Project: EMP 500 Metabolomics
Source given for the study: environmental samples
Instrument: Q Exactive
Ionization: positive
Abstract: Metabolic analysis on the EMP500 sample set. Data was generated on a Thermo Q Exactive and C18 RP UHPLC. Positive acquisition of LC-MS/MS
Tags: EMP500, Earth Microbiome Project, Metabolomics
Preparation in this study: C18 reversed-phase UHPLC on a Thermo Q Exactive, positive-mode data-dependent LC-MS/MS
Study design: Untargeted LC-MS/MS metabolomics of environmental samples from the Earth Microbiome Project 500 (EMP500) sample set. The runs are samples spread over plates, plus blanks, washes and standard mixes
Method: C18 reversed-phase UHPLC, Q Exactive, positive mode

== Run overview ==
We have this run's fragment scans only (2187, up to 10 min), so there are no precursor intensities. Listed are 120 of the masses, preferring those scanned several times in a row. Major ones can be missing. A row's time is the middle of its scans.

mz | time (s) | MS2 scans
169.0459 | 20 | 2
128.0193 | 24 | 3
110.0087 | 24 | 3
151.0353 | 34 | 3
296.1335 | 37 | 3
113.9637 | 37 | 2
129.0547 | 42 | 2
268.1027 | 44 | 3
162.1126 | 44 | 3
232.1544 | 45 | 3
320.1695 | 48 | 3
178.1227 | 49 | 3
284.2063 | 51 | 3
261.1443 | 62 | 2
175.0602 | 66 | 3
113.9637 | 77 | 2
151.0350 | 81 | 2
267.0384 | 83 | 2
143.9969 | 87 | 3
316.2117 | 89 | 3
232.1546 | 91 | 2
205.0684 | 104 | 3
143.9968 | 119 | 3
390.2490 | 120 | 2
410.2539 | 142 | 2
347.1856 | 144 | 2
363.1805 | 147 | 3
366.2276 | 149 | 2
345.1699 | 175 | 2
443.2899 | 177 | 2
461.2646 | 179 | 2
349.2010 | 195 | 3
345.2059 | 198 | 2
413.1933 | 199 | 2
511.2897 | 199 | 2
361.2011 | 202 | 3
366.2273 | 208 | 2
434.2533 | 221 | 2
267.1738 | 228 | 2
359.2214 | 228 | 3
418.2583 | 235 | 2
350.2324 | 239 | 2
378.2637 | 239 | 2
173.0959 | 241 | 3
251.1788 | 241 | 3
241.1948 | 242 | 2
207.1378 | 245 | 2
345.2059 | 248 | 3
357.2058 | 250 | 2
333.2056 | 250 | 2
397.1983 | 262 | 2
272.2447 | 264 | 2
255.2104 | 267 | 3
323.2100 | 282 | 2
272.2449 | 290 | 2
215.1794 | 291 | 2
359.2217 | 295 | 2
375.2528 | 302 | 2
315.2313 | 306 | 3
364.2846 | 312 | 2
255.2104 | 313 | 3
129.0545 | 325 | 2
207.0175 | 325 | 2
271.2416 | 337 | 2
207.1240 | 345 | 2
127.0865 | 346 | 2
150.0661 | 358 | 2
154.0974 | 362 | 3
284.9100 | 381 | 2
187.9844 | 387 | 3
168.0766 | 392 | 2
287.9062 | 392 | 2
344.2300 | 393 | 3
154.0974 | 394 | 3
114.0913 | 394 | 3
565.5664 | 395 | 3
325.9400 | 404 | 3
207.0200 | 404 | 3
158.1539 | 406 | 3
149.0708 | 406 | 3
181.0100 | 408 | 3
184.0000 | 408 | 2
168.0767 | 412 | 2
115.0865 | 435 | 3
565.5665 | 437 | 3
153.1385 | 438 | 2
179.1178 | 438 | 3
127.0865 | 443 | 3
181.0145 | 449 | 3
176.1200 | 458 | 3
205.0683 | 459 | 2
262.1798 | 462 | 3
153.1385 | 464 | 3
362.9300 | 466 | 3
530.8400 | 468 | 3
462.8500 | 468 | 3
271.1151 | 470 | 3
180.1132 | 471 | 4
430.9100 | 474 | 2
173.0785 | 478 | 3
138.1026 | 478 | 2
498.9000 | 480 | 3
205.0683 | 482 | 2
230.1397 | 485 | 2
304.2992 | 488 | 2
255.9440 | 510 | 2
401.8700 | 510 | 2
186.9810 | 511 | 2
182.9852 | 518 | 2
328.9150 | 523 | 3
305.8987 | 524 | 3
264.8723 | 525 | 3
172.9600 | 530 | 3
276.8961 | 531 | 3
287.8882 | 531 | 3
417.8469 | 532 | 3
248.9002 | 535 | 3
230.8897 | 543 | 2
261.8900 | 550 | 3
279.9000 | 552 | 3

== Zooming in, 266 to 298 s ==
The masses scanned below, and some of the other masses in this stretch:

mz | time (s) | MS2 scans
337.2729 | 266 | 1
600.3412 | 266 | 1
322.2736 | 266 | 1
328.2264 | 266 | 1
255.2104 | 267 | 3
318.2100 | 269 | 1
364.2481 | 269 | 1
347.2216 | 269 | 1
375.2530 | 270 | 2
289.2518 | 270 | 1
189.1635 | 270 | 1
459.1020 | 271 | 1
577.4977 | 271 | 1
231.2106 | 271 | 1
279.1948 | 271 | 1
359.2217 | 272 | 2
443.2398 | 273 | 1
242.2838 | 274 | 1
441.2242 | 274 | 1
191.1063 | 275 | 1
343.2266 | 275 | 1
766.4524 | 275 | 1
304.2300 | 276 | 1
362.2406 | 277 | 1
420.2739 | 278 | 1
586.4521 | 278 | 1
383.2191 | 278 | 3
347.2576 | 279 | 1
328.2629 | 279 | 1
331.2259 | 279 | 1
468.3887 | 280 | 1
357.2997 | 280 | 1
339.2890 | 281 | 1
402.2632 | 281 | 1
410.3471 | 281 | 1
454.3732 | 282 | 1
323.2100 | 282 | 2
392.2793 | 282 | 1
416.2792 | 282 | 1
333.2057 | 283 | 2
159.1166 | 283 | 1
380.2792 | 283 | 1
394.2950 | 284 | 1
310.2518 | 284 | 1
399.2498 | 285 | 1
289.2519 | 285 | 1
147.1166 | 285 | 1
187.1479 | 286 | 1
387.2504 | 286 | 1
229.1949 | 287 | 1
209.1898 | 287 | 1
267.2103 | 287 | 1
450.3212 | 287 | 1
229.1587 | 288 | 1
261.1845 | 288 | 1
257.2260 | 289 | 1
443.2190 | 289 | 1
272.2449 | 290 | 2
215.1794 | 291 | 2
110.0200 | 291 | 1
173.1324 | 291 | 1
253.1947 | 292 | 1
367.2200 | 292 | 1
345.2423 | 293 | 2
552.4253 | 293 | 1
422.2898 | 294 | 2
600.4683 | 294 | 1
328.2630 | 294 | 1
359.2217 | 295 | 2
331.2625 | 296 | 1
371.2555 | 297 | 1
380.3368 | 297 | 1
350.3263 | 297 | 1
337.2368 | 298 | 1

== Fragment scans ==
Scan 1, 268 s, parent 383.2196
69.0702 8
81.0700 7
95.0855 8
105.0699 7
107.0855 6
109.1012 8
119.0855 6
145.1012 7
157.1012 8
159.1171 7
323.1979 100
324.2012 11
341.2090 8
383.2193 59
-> Ion C22H32NaO4+, likely [M+Na]+ of C22H32O4; structure open. Likely class: Prenol lipids.
Peak assignments:
- 383.2193 C22H32NaO4+ (precursor)
- 341.2090 C20H30NaO3+ loss of C2H2O
- 323.1979 C20H28NaO2+ loss of C2H4O2
- 159.1171 C12H15+
- 157.1012 C12H13+
- 145.1012 C11H13+
- 119.0855 C9H11+
- 109.1012 C8H13+
- 107.0855 C8H11+
- 105.0699 C8H9+
- 95.0855 C7H11+
- 81.0700 C6H9+
- 69.0702 C5H9+

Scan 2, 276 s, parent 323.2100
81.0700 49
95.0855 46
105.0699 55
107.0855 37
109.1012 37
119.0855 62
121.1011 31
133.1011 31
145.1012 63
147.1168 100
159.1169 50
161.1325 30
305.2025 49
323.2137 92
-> Formula candidates: C21H27N2O+ 0.80. If right, neutral C21H26N2O, [M+H]+. Assuming C21H27N2O+: assigned product ions: 305.2025 C21H25N2+, 161.1325 C12H17+, 159.1169 C12H15+, 147.1168 C11H15+, 145.1012 C11H13+, 133.1011 C10H13+, 121.1011 C9H13+, 119.0855 C9H11+, 109.1012 C8H13+, 107.0855 C8H11+, 105.0699 C8H9+, 95.0855 C7H11+, 81.0700 C6H9+. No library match.

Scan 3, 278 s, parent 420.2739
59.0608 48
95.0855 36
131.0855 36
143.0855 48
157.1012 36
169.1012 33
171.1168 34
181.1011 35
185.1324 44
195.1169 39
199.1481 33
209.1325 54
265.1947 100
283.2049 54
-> Ion C24H38NO5+, likely [M+NH4]+ of C24H34O5; structure open.
Peak assignments:
- 283.2049 C20H27O+ loss of C4H11NO4
- 209.1325 C16H17+
- 199.1481 C15H19+
- 195.1169 C15H15+
- 185.1324 C14H17+
- 181.1011 C14H13+
- 171.1168 C13H15+
- 169.1012 C13H13+
- 157.1012 C12H13+
- 143.0855 C11H11+
- 131.0855 C10H11+
- 95.0855 C7H11+

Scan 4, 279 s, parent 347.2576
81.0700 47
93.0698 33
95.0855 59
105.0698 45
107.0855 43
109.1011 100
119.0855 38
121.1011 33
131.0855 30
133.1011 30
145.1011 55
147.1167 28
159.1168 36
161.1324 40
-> Ion formula C22H35O3+; adduct and structure open.
Peak assignments:
- 161.1324 C12H17+ loss of C10H18O3
- 159.1168 C12H15+ loss of C10H20O3
- 147.1167 C11H15+
- 145.1011 C11H13+
- 133.1011 C10H13+
- 131.0855 C10H11+
- 121.1011 C9H13+
- 119.0855 C9H11+
- 109.1011 C8H13+
- 107.0855 C8H11+
- 105.0698 C8H9+
- 95.0855 C7H11+
- 93.0698 C7H9+
- 81.0700 C6H9+

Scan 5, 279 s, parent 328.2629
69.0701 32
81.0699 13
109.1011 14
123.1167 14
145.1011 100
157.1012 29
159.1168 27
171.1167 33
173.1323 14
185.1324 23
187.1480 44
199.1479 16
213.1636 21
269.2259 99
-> Ion formula C22H34NO+; adduct and structure open. This ion alone may not settle the call.
Peak assignments:
- 269.2259 C20H29+ loss of C2H5NO
- 213.1636 C16H21+ loss of C6H13NO
- 199.1479 C15H19+ loss of C7H15NO
- 187.1480 C14H19+ loss of C8H15NO
- 185.1324 C14H17+ loss of C8H17NO
- 173.1323 C13H17+ loss of C9H17NO
- 171.1167 C13H15+ loss of C9H19NO
- 159.1168 C12H15+ loss of C10H19NO
- 157.1012 C12H13+ loss of C10H21NO
- 145.1011 C11H13+ loss of C11H21NO
- 123.1167 C9H15+
- 109.1011 C8H13+
- 81.0699 C6H9+
- 69.0701 C5H9+

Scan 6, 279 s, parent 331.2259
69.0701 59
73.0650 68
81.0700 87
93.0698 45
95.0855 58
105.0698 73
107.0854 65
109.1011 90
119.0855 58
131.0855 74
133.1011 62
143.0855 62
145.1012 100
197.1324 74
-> Ion formula C21H31O3+; adduct and structure open.
Peak assignments:
- 197.1324 C15H17+ loss of C6H14O3
- 145.1012 C11H13+ loss of C10H18O3
- 143.0855 C11H11+ loss of C10H20O3
- 133.1011 C10H13+ loss of C11H18O3
- 131.0855 C10H11+
- 119.0855 C9H11+
- 109.1011 C8H13+
- 107.0854 C8H11+
- 105.0698 C8H9+
- 95.0855 C7H11+
- 93.0698 C7H9+
- 81.0700 C6H9+
- 73.0650 C4H9O+
- 69.0701 C5H9+

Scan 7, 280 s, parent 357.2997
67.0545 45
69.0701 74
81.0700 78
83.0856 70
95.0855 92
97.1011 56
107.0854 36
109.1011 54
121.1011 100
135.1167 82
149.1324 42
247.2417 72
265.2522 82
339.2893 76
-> Ion formula C21H41O4+; adduct and structure open. Likely class: Glycerolipids.
Peak assignments:
- 339.2893 C21H39O3+ loss of H2O
- 265.2522 C18H33O+ loss of C3H8O3
- 247.2417 C18H31+
- 149.1324 C11H17+
- 135.1167 C10H15+
- 121.1011 C9H13+
- 109.1011 C8H13+
- 107.0854 C8H11+
- 97.1011 C7H13+
- 95.0855 C7H11+
- 83.0856 C6H11+
- 81.0700 C6H9+
- 69.0701 C5H9+
- 67.0545 C5H7+

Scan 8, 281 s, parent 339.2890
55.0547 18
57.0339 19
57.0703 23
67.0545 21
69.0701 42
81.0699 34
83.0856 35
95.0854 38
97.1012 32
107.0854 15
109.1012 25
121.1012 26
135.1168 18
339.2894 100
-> Ion formula C21H39O3+; adduct and structure open. Likely class: Glycerolipids. May be an in-source fragment.
Peak assignments:
- 339.2894 C21H39O3+ (precursor)
- 135.1168 C10H15+
- 121.1012 C9H13+
- 109.1012 C8H13+
- 107.0854 C8H11+
- 97.1012 C7H13+
- 95.0854 C7H11+
- 83.0856 C6H11+
- 81.0699 C6H9+
- 69.0701 C5H9+
- 67.0545 C5H7+
- 57.0703 C4H9+
- 57.0339 C3H5O+
- 55.0547 C4H7+

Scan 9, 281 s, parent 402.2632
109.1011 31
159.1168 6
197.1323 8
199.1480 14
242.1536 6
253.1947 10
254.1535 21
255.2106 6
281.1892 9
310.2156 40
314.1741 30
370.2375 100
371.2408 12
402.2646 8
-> Ion C24H36NO4+, likely [M+H]+ of C24H35NO4; structure open.
Peak assignments:
- 402.2646 C24H36NO4+ (precursor)
- 370.2375 C23H32NO3+ loss of CH4O
- 314.1741 C19H24NO3+ loss of C5H12O
- 310.2156 C21H28NO+ loss of C3H8O3
- 281.1892 C20H25O+ loss of C4H11NO3
- 255.2106 C19H27+ loss of C5H9NO4
- 254.1535 C17H20NO+ loss of C7H16O3
- 253.1947 C19H25+ loss of C5H11NO4
- 242.1536 C16H20NO+ loss of C8H16O3
- 199.1480 C15H19+
- 197.1323 C15H17+
- 159.1168 C12H15+
- 109.1011 C8H13+

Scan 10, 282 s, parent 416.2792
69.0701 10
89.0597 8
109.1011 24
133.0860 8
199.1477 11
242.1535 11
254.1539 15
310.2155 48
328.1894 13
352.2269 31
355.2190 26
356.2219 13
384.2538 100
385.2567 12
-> Ion C25H38NO4+, likely [M+H]+ of C25H37NO4; structure open.
Peak assignments:
- 384.2538 C24H34NO3+ loss of CH4O
- 356.2219 C22H30NO3+ loss of C3H8O
- 352.2269 C23H30NO2+
- 328.1894 C20H26NO3+ loss of C5H12O
- 310.2155 C21H28NO+ loss of C4H10O3
- 254.1539 C17H20NO+ loss of C8H18O3
- 242.1535 C16H20NO+ loss of C9H18O3
- 199.1477 C15H19+
- 109.1011 C8H13+
- 69.0701 C5H9+

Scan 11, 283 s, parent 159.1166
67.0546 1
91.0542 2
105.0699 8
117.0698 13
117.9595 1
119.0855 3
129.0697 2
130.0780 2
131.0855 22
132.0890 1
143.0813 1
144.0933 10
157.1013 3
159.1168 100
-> Ion formula C12H15+; adduct and structure open.
Peak assignments:
- 159.1168 C12H15+ (precursor)
- 144.0933 C11H12+•
- 131.0855 C10H11+ loss of C2H4
- 129.0697 C10H9+ loss of C2H6
- 119.0855 C9H11+ loss of C3H4
- 117.0698 C9H9+ loss of C3H6
- 105.0699 C8H9+ loss of C4H6
- 91.0542 C7H7+ loss of C5H8
- 67.0546 C5H7+ loss of C7H8

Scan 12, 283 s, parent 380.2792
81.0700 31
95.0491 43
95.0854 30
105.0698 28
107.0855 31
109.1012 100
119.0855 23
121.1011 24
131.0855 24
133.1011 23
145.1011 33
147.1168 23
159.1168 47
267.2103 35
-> Ion C22H38NO4+, likely [M+NH4]+ of C22H34O4; structure open.
Peak assignments:
- 267.2103 C20H27+
- 159.1168 C12H15+
- 147.1168 C11H15+
- 145.1011 C11H13+
- 133.1011 C10H13+
- 131.0855 C10H11+
- 121.1011 C9H13+
- 119.0855 C9H11+
- 109.1012 C8H13+
- 107.0855 C8H11+
- 105.0698 C8H9+
- 95.0854 C7H11+
- 95.0491 C6H7O+
- 81.0700 C6H9+

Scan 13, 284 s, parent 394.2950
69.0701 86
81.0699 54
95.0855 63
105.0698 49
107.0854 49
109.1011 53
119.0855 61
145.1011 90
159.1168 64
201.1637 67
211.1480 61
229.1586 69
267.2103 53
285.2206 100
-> Ion C23H40NO4+, likely [M+NH4]+ of C23H36O4; structure open.
Peak assignments:
- 285.2206 C20H29O+
- 267.2103 C20H27+
- 211.1480 C16H19+
- 201.1637 C15H21+ loss of C8H19NO4
- 159.1168 C12H15+
- 145.1011 C11H13+
- 119.0855 C9H11+
- 109.1011 C8H13+
- 107.0854 C8H11+
- 105.0698 C8H9+
- 95.0855 C7H11+
- 81.0699 C6H9+
- 69.0701 C5H9+

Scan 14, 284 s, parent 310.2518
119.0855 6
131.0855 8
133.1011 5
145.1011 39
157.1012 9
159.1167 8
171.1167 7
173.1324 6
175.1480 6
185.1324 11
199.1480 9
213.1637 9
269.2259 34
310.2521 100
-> Best ion formula, uncertain: C22H32N+. This ion alone may not settle the call.
Peak assignments:
- 310.2521 C22H32N+ (precursor)
- 269.2259 C20H29+ loss of C2H3N
- 213.1637 C16H21+ loss of C6H11N
- 199.1480 C15H19+ loss of C7H13N
- 185.1324 C14H17+ loss of C8H15N
- 175.1480 C13H19+ loss of C9H13N
- 173.1324 C13H17+ loss of C9H15N
- 171.1167 C13H15+ loss of C9H17N
- 159.1167 C12H15+ loss of C10H17N
- 157.1012 C12H13+ loss of C10H19N
- 145.1011 C11H13+ loss of C11H19N
- 133.1011 C10H13+ loss of C12H19N
- 131.0855 C10H11+ loss of C12H21N
- 119.0855 C9H11+ loss of C13H21N

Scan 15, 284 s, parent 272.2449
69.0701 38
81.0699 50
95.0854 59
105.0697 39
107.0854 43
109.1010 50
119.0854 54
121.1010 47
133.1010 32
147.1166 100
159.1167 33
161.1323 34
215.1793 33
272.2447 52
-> Best ion formula, uncertain: C20H31+. What was isolated is the M+1 isotope of that ion.

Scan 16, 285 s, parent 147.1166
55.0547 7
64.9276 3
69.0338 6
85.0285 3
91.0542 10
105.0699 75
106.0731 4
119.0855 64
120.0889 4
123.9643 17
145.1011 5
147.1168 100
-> Ion formula C11H15+; adduct and structure open.
Peak assignments:
- 147.1168 C11H15+ (precursor)
- 119.0855 C9H11+ loss of C2H4
- 105.0699 C8H9+ loss of C3H6
- 91.0542 C7H7+ loss of C4H8
- 55.0547 C4H7+ loss of C7H8

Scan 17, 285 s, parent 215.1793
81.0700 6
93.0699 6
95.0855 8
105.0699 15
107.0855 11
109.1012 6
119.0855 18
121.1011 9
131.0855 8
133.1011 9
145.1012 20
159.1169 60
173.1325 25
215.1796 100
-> Ion formula C16H23+; adduct and structure open.
Peak assignments:
- 215.1796 C16H23+ (precursor)
- 173.1325 C13H17+ loss of C3H6
- 159.1169 C12H15+ loss of C4H8
- 145.1012 C11H13+ loss of C5H10
- 133.1011 C10H13+ loss of C6H10
- 131.0855 C10H11+ loss of C6H12
- 121.1011 C9H13+ loss of C7H10
- 119.0855 C9H11+ loss of C7H12
- 109.1012 C8H13+ loss of C8H10
- 107.0855 C8H11+ loss of C8H12
- 105.0699 C8H9+ loss of C8H14
- 95.0855 C7H11+ loss of C9H12
- 93.0699 C7H9+ loss of C9H14
- 81.0700 C6H9+ loss of C10H14

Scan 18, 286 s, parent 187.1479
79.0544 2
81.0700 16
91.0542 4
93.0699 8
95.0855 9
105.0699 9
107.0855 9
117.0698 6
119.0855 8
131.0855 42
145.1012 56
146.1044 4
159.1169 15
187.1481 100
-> Ion formula C14H19+; adduct and structure open.
Peak assignments:
- 187.1481 C14H19+ (precursor)
- 159.1169 C12H15+ loss of C2H4
- 145.1012 C11H13+ loss of C3H6
- 131.0855 C10H11+ loss of C4H8
- 119.0855 C9H11+ loss of C5H8
- 117.0698 C9H9+ loss of C5H10
- 107.0855 C8H11+ loss of C6H8
- 105.0699 C8H9+ loss of C6H10
- 95.0855 C7H11+ loss of C7H8
- 93.0699 C7H9+ loss of C7H10
- 91.0542 C7H7+ loss of C7H12
- 81.0700 C6H9+ loss of C8H10
- 79.0544 C6H7+ loss of C8H12

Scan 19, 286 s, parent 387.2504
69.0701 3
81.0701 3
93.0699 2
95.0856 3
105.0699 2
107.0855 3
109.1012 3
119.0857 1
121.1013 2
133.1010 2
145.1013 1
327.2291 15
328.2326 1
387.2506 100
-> Ion C22H36NaO4+, likely [M+Na]+ of C22H36O4; structure open.
Peak assignments:
- 387.2506 C22H36NaO4+ (precursor)
- 327.2291 C20H32NaO2+ loss of C2H4O2
- 145.1013 C11H13+
- 133.1010 C10H13+
- 121.1013 C9H13+
- 119.0857 C9H11+
- 109.1012 C8H13+
- 107.0855 C8H11+
- 105.0699 C8H9+
- 95.0856 C7H11+
- 93.0699 C7H9+
- 81.0701 C6H9+
- 69.0701 C5H9+

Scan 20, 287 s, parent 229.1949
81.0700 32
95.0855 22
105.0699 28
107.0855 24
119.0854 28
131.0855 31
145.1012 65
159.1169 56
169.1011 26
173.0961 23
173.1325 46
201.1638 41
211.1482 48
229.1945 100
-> Ion formula C17H25+; adduct and structure open.
Peak assignments:
- 229.1945 C17H25+ (precursor)
- 201.1638 C15H21+ loss of C2H4
- 173.1325 C13H17+ loss of C4H8
- 159.1169 C12H15+ loss of C5H10
- 145.1012 C11H13+ loss of C6H12
- 131.0855 C10H11+ loss of C7H14
- 119.0854 C9H11+ loss of C8H14
- 107.0855 C8H11+ loss of C9H14
- 105.0699 C8H9+ loss of C9H16
- 95.0855 C7H11+ loss of C10H14
- 81.0700 C6H9+ loss of C11H16

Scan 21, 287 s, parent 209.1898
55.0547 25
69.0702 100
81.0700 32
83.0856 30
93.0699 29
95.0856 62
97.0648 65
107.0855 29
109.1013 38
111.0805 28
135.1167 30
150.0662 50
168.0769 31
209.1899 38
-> Ion formula C14H25O+; adduct and structure open. Likely class: Fatty Acyls.
Peak assignments:
- 209.1899 C14H25O+ (precursor)
- 135.1167 C10H15+ loss of C4H10O
- 111.0805 C7H11O+ loss of C7H14
- 109.1013 C8H13+ loss of C6H12O
- 107.0855 C8H11+ loss of C6H14O
- 97.0648 C6H9O+ loss of C8H16
- 95.0856 C7H11+ loss of C7H14O
- 93.0699 C7H9+ loss of C7H16O
- 83.0856 C6H11+ loss of C8H14O
- 81.0700 C6H9+ loss of C8H16O
- 69.0702 C5H9+ loss of C9H16O
- 55.0547 C4H7+ loss of C10H18O

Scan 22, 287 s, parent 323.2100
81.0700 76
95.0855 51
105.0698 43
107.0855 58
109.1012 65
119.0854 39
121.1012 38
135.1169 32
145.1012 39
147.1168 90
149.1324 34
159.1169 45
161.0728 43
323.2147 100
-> By mass alone: 159.1169 C12H15+, 149.1324 C11H17+, 147.1168 C11H15+, 145.1012 C11H13+, 135.1169 C10H15+, 121.1012 C9H13+, 119.0854 C9H11+, 109.1012 C8H13+, 107.0855 C8H11+, 105.0698 C8H9+, 95.0855 C7H11+, 81.0700 C6H9+. Formula candidates: C21H27N2O+ 0.28. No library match.

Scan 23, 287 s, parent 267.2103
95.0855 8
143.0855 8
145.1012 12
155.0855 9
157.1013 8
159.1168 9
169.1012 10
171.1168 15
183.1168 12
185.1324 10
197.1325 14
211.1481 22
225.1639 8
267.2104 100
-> Ion formula C20H27+; adduct and structure open.
Peak assignments:
- 267.2104 C20H27+ (precursor)
- 225.1639 C17H21+ loss of C3H6
- 211.1481 C16H19+ loss of C4H8
- 197.1325 C15H17+ loss of C5H10
- 185.1324 C14H17+ loss of C6H10
- 183.1168 C14H15+ loss of C6H12
- 171.1168 C13H15+ loss of C7H12
- 169.1012 C13H13+ loss of C7H14
- 159.1168 C12H15+ loss of C8H12
- 157.1013 C12H13+ loss of C8H14
- 155.0855 C12H11+ loss of C8H16
- 145.1012 C11H13+ loss of C9H14
- 143.0855 C11H11+ loss of C9H16
- 95.0855 C7H11+ loss of C13H16

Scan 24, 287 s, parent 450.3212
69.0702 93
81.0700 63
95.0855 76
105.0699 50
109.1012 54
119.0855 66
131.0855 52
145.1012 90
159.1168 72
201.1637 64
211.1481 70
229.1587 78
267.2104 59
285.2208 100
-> Ion C26H44NO5+, likely [M+NH4]+ of C26H40O5; structure open.
Peak assignments:
- 285.2208 C20H29O+ loss of C6H15NO4
- 229.1587 C16H21O+
- 211.1481 C16H19+
- 201.1637 C15H21+
- 159.1168 C12H15+
- 145.1012 C11H13+
- 131.0855 C10H11+
- 119.0855 C9H11+
- 109.1012 C8H13+
- 105.0699 C8H9+
- 95.0855 C7H11+
- 81.0700 C6H9+
- 69.0702 C5H9+

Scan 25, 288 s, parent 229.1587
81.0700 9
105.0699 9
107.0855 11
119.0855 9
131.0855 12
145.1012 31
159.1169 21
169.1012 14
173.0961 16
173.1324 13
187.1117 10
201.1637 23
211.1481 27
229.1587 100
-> Level 3: related to the [M+H-H2O]+ ion of 8a-methyl-3,5-dimethylidene-dodecahydronaphtho[2,3-b]furan-2-one, C=C1C(=O)OC2CC3(C)CCCC(=C)C3CC12, with +CH2 (+14.0157 Da). (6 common, 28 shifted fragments) That gives C16H21O+. Reads as one more CH2 (methylated form or homolog). Treat the relationship as a lead only.
Peak assignments:
- 229.1587 C16H21O+ (precursor)
- 211.1481 C16H19+ loss of H2O
- 201.1637 C15H21+ loss of CO
- 187.1117 C13H15O+ loss of C3H6
- 173.1324 C13H17+ loss of C3H4O
- 173.0961 C12H13O+ loss of C4H8
- 169.1012 C13H13+ loss of C3H8O
- 159.1169 C12H15+ loss of C4H6O
- 145.1012 C11H13+ loss of C5H8O
- 131.0855 C10H11+ loss of C6H10O
- 119.0855 C9H11+ loss of C7H10O
- 107.0855 C8H11+ loss of C8H10O
- 105.0699 C8H9+ loss of C8H12O
- 81.0700 C6H9+ loss of C10H12O

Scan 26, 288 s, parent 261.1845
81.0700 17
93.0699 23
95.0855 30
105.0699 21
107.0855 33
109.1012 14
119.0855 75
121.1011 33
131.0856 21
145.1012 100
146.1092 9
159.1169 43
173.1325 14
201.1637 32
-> Ion formula C17H25O2+; adduct and structure open. Likely class: Prenol lipids.
Peak assignments:
- 201.1637 C15H21+ loss of C2H4O2
- 173.1325 C13H17+ loss of C4H8O2
- 159.1169 C12H15+ loss of C5H10O2
- 145.1012 C11H13+ loss of C6H12O2
- 131.0856 C10H11+ loss of C7H14O2
- 121.1011 C9H13+ loss of C8H12O2
- 119.0855 C9H11+ loss of C8H14O2
- 109.1012 C8H13+ loss of C9H12O2
- 107.0855 C8H11+ loss of C9H14O2
- 105.0699 C8H9+ loss of C9H16O2
- 95.0855 C7H11+ loss of C10H14O2
- 93.0699 C7H9+ loss of C10H16O2
- 81.0700 C6H9+ loss of C11H16O2

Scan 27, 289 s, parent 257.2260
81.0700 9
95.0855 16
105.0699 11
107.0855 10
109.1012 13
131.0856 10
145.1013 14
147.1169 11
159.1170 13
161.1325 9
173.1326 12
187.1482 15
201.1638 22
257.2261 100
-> Ion formula C19H29+; adduct and structure open.
Peak assignments:
- 257.2261 C19H29+ (precursor)
- 201.1638 C15H21+ loss of C4H8
- 187.1482 C14H19+ loss of C5H10
- 173.1326 C13H17+ loss of C6H12
- 161.1325 C12H17+ loss of C7H12
- 159.1170 C12H15+ loss of C7H14
- 147.1169 C11H15+ loss of C8H14
- 145.1013 C11H13+ loss of C8H16
- 131.0856 C10H11+ loss of C9H18
- 109.1012 C8H13+ loss of C11H16
- 107.0855 C8H11+ loss of C11H18
- 105.0699 C8H9+ loss of C11H20
- 95.0855 C7H11+ loss of C12H18
- 81.0700 C6H9+ loss of C13H20

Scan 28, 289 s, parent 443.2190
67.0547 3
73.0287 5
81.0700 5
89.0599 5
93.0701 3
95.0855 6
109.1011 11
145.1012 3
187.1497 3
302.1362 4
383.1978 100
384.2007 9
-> Precursor loses C2H4O2 to 383.1978. By mass alone: 109.1011 C8H13+, 95.0855 C7H11+, 89.0599 C4H9O2+. Formula: undetermined. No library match.

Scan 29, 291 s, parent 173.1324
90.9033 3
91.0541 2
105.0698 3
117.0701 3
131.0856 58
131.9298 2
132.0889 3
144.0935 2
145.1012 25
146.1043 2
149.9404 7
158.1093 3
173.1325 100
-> Ion formula C13H17+; adduct and structure open.
Peak assignments:
- 173.1325 C13H17+ (precursor)
- 145.1012 C11H13+ loss of C2H4
- 131.0856 C10H11+ loss of C3H6
- 117.0701 C9H9+ loss of C4H8
- 105.0698 C8H9+ loss of C5H8
Candidates for C13H18O [M+H-H2O]+, with the chance of each:
- 4,6,7-trimethyl-1,2,3,4-tetrahydronaphthalen-1-ol, Cc1cc2c(cc1C)C(O)CCC2C, p=0.10
- 2,2,4,7-tetramethyl-1,3-dihydroinden-1-ol, Cc1ccc(C)c2c1CC(C)(C)C2O, p=0.04
- none of these, p=0.86

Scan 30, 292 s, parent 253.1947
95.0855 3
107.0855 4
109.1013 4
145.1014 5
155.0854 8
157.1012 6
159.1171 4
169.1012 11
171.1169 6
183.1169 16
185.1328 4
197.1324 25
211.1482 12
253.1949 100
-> Ion formula C19H25+; adduct and structure open.
Peak assignments:
- 253.1949 C19H25+ (precursor)
- 211.1482 C16H19+ loss of C3H6
- 197.1324 C15H17+ loss of C4H8
- 185.1328 C14H17+ loss of C5H8
- 183.1169 C14H15+ loss of C5H10
- 171.1169 C13H15+ loss of C6H10
- 169.1012 C13H13+ loss of C6H12
- 159.1171 C12H15+ loss of C7H10
- 157.1012 C12H13+ loss of C7H12
- 155.0854 C12H11+ loss of C7H14
- 145.1014 C11H13+ loss of C8H12
- 109.1013 C8H13+ loss of C11H12
- 107.0855 C8H11+ loss of C11H14
- 95.0855 C7H11+ loss of C12H14

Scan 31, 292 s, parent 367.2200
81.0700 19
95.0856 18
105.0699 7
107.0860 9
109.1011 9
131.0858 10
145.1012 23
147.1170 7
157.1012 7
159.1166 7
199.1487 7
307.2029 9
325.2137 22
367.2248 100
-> By mass alone: 159.1166 C12H15+, 157.1012 C12H13+, 147.1170 C11H15+, 145.1012 C11H13+, 131.0858 C10H11+, 109.1011 C8H13+, 107.0860 C8H11+, 105.0699 C8H9+, 95.0856 C7H11+, 81.0700 C6H9+. Formula: undetermined. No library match.

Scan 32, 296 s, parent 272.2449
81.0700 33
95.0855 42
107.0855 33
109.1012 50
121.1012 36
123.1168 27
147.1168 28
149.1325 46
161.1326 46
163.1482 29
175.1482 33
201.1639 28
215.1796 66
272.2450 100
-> Best ion formula, uncertain: C20H31+. What was isolated is the M+1 isotope of that ion.

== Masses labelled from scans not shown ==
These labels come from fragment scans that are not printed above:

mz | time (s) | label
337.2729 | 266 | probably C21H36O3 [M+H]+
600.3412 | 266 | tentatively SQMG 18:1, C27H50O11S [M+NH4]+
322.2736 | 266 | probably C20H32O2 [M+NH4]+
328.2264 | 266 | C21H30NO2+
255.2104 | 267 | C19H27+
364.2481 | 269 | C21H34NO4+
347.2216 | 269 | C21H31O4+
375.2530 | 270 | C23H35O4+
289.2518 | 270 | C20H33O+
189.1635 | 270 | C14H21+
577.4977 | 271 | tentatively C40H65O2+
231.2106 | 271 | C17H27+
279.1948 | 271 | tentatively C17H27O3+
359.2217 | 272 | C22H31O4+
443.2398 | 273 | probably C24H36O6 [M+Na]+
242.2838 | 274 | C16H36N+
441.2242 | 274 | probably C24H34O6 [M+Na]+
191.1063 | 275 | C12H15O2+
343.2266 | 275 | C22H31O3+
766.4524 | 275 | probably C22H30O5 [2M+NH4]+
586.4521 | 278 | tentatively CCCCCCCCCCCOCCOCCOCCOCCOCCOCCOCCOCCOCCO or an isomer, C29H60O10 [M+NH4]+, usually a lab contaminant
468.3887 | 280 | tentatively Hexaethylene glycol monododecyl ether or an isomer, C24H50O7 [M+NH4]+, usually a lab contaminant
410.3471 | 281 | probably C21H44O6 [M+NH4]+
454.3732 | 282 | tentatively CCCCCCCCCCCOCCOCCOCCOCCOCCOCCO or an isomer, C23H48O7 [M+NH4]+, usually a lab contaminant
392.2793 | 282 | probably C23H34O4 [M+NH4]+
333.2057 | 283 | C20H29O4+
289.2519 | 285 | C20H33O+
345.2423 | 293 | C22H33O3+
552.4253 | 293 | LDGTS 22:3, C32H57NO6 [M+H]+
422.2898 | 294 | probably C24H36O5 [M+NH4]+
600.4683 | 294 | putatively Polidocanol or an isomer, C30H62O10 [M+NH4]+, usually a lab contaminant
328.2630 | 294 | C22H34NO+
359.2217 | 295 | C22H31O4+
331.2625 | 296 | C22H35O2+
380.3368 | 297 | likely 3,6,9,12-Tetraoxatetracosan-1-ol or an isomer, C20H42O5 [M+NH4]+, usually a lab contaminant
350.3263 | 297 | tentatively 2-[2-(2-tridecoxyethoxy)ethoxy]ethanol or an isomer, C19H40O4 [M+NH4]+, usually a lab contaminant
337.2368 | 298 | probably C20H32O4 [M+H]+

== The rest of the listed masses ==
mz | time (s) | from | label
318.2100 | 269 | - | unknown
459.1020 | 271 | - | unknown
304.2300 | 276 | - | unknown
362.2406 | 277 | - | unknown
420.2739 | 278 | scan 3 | probably C24H34O5 [M+NH4]+
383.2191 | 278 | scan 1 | probably C22H32O4 [M+Na]+
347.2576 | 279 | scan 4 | C22H35O3+
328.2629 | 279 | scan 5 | probably C22H34NO+
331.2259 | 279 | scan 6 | C21H31O3+
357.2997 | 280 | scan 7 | C21H41O4+
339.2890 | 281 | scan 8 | C21H39O3+
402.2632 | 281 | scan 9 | probably C24H35NO4 [M+H]+
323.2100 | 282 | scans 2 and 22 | unknown
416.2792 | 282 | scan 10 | probably C25H37NO4 [M+H]+
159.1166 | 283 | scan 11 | C12H15+
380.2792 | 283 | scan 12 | probably C22H34O4 [M+NH4]+
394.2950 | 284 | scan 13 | probably C23H36O4 [M+NH4]+
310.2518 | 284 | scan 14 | tentatively C22H32N+
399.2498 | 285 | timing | probably [M+Na]+ of the molecule that gives 394.2950 (C23H36O4)
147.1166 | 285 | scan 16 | C11H15+
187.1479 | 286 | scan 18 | C14H19+
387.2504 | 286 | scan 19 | probably C22H36O4 [M+Na]+
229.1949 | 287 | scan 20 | C17H25+
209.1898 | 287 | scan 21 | C14H25O+
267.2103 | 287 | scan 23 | C20H27+
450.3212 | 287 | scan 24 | probably C26H40O5 [M+NH4]+
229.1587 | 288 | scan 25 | C16H21O+
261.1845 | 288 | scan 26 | C17H25O2+
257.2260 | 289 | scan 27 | C19H29+
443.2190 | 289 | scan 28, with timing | probably [M+K]+ of the molecule that gives 422.2898 (C24H36O5)
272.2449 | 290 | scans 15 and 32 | perhaps an isotope peak of C20H31+
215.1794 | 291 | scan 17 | C16H23+
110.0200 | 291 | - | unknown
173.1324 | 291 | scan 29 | C13H17+
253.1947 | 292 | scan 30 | C19H25+
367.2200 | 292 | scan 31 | unknown
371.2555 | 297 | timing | probably [M+K]+ of the molecule that gives 350.3263 (tentatively 2-[2-(2-tridecoxyethoxy)ethoxy]ethanol or an isomer), usually a lab contaminant

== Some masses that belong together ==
- At 284 s, 2 masses probably come from one molecule, C23H36O4: 394.2950 [M+NH4]+ and 399.2498 [M+Na]+.
- At 294 s, 2 masses probably come from one molecule, C24H36O5: 422.2898 [M+NH4]+ and 443.2190 [M+K]+.
- At 297 s, 2 masses probably come from one molecule, tentatively 2-[2-(2-tridecoxyethoxy)ethoxy]ethanol or an isomer (C19H40O4), usually a lab contaminant: 350.3263 [M+NH4]+ and 371.2555 [M+K]+.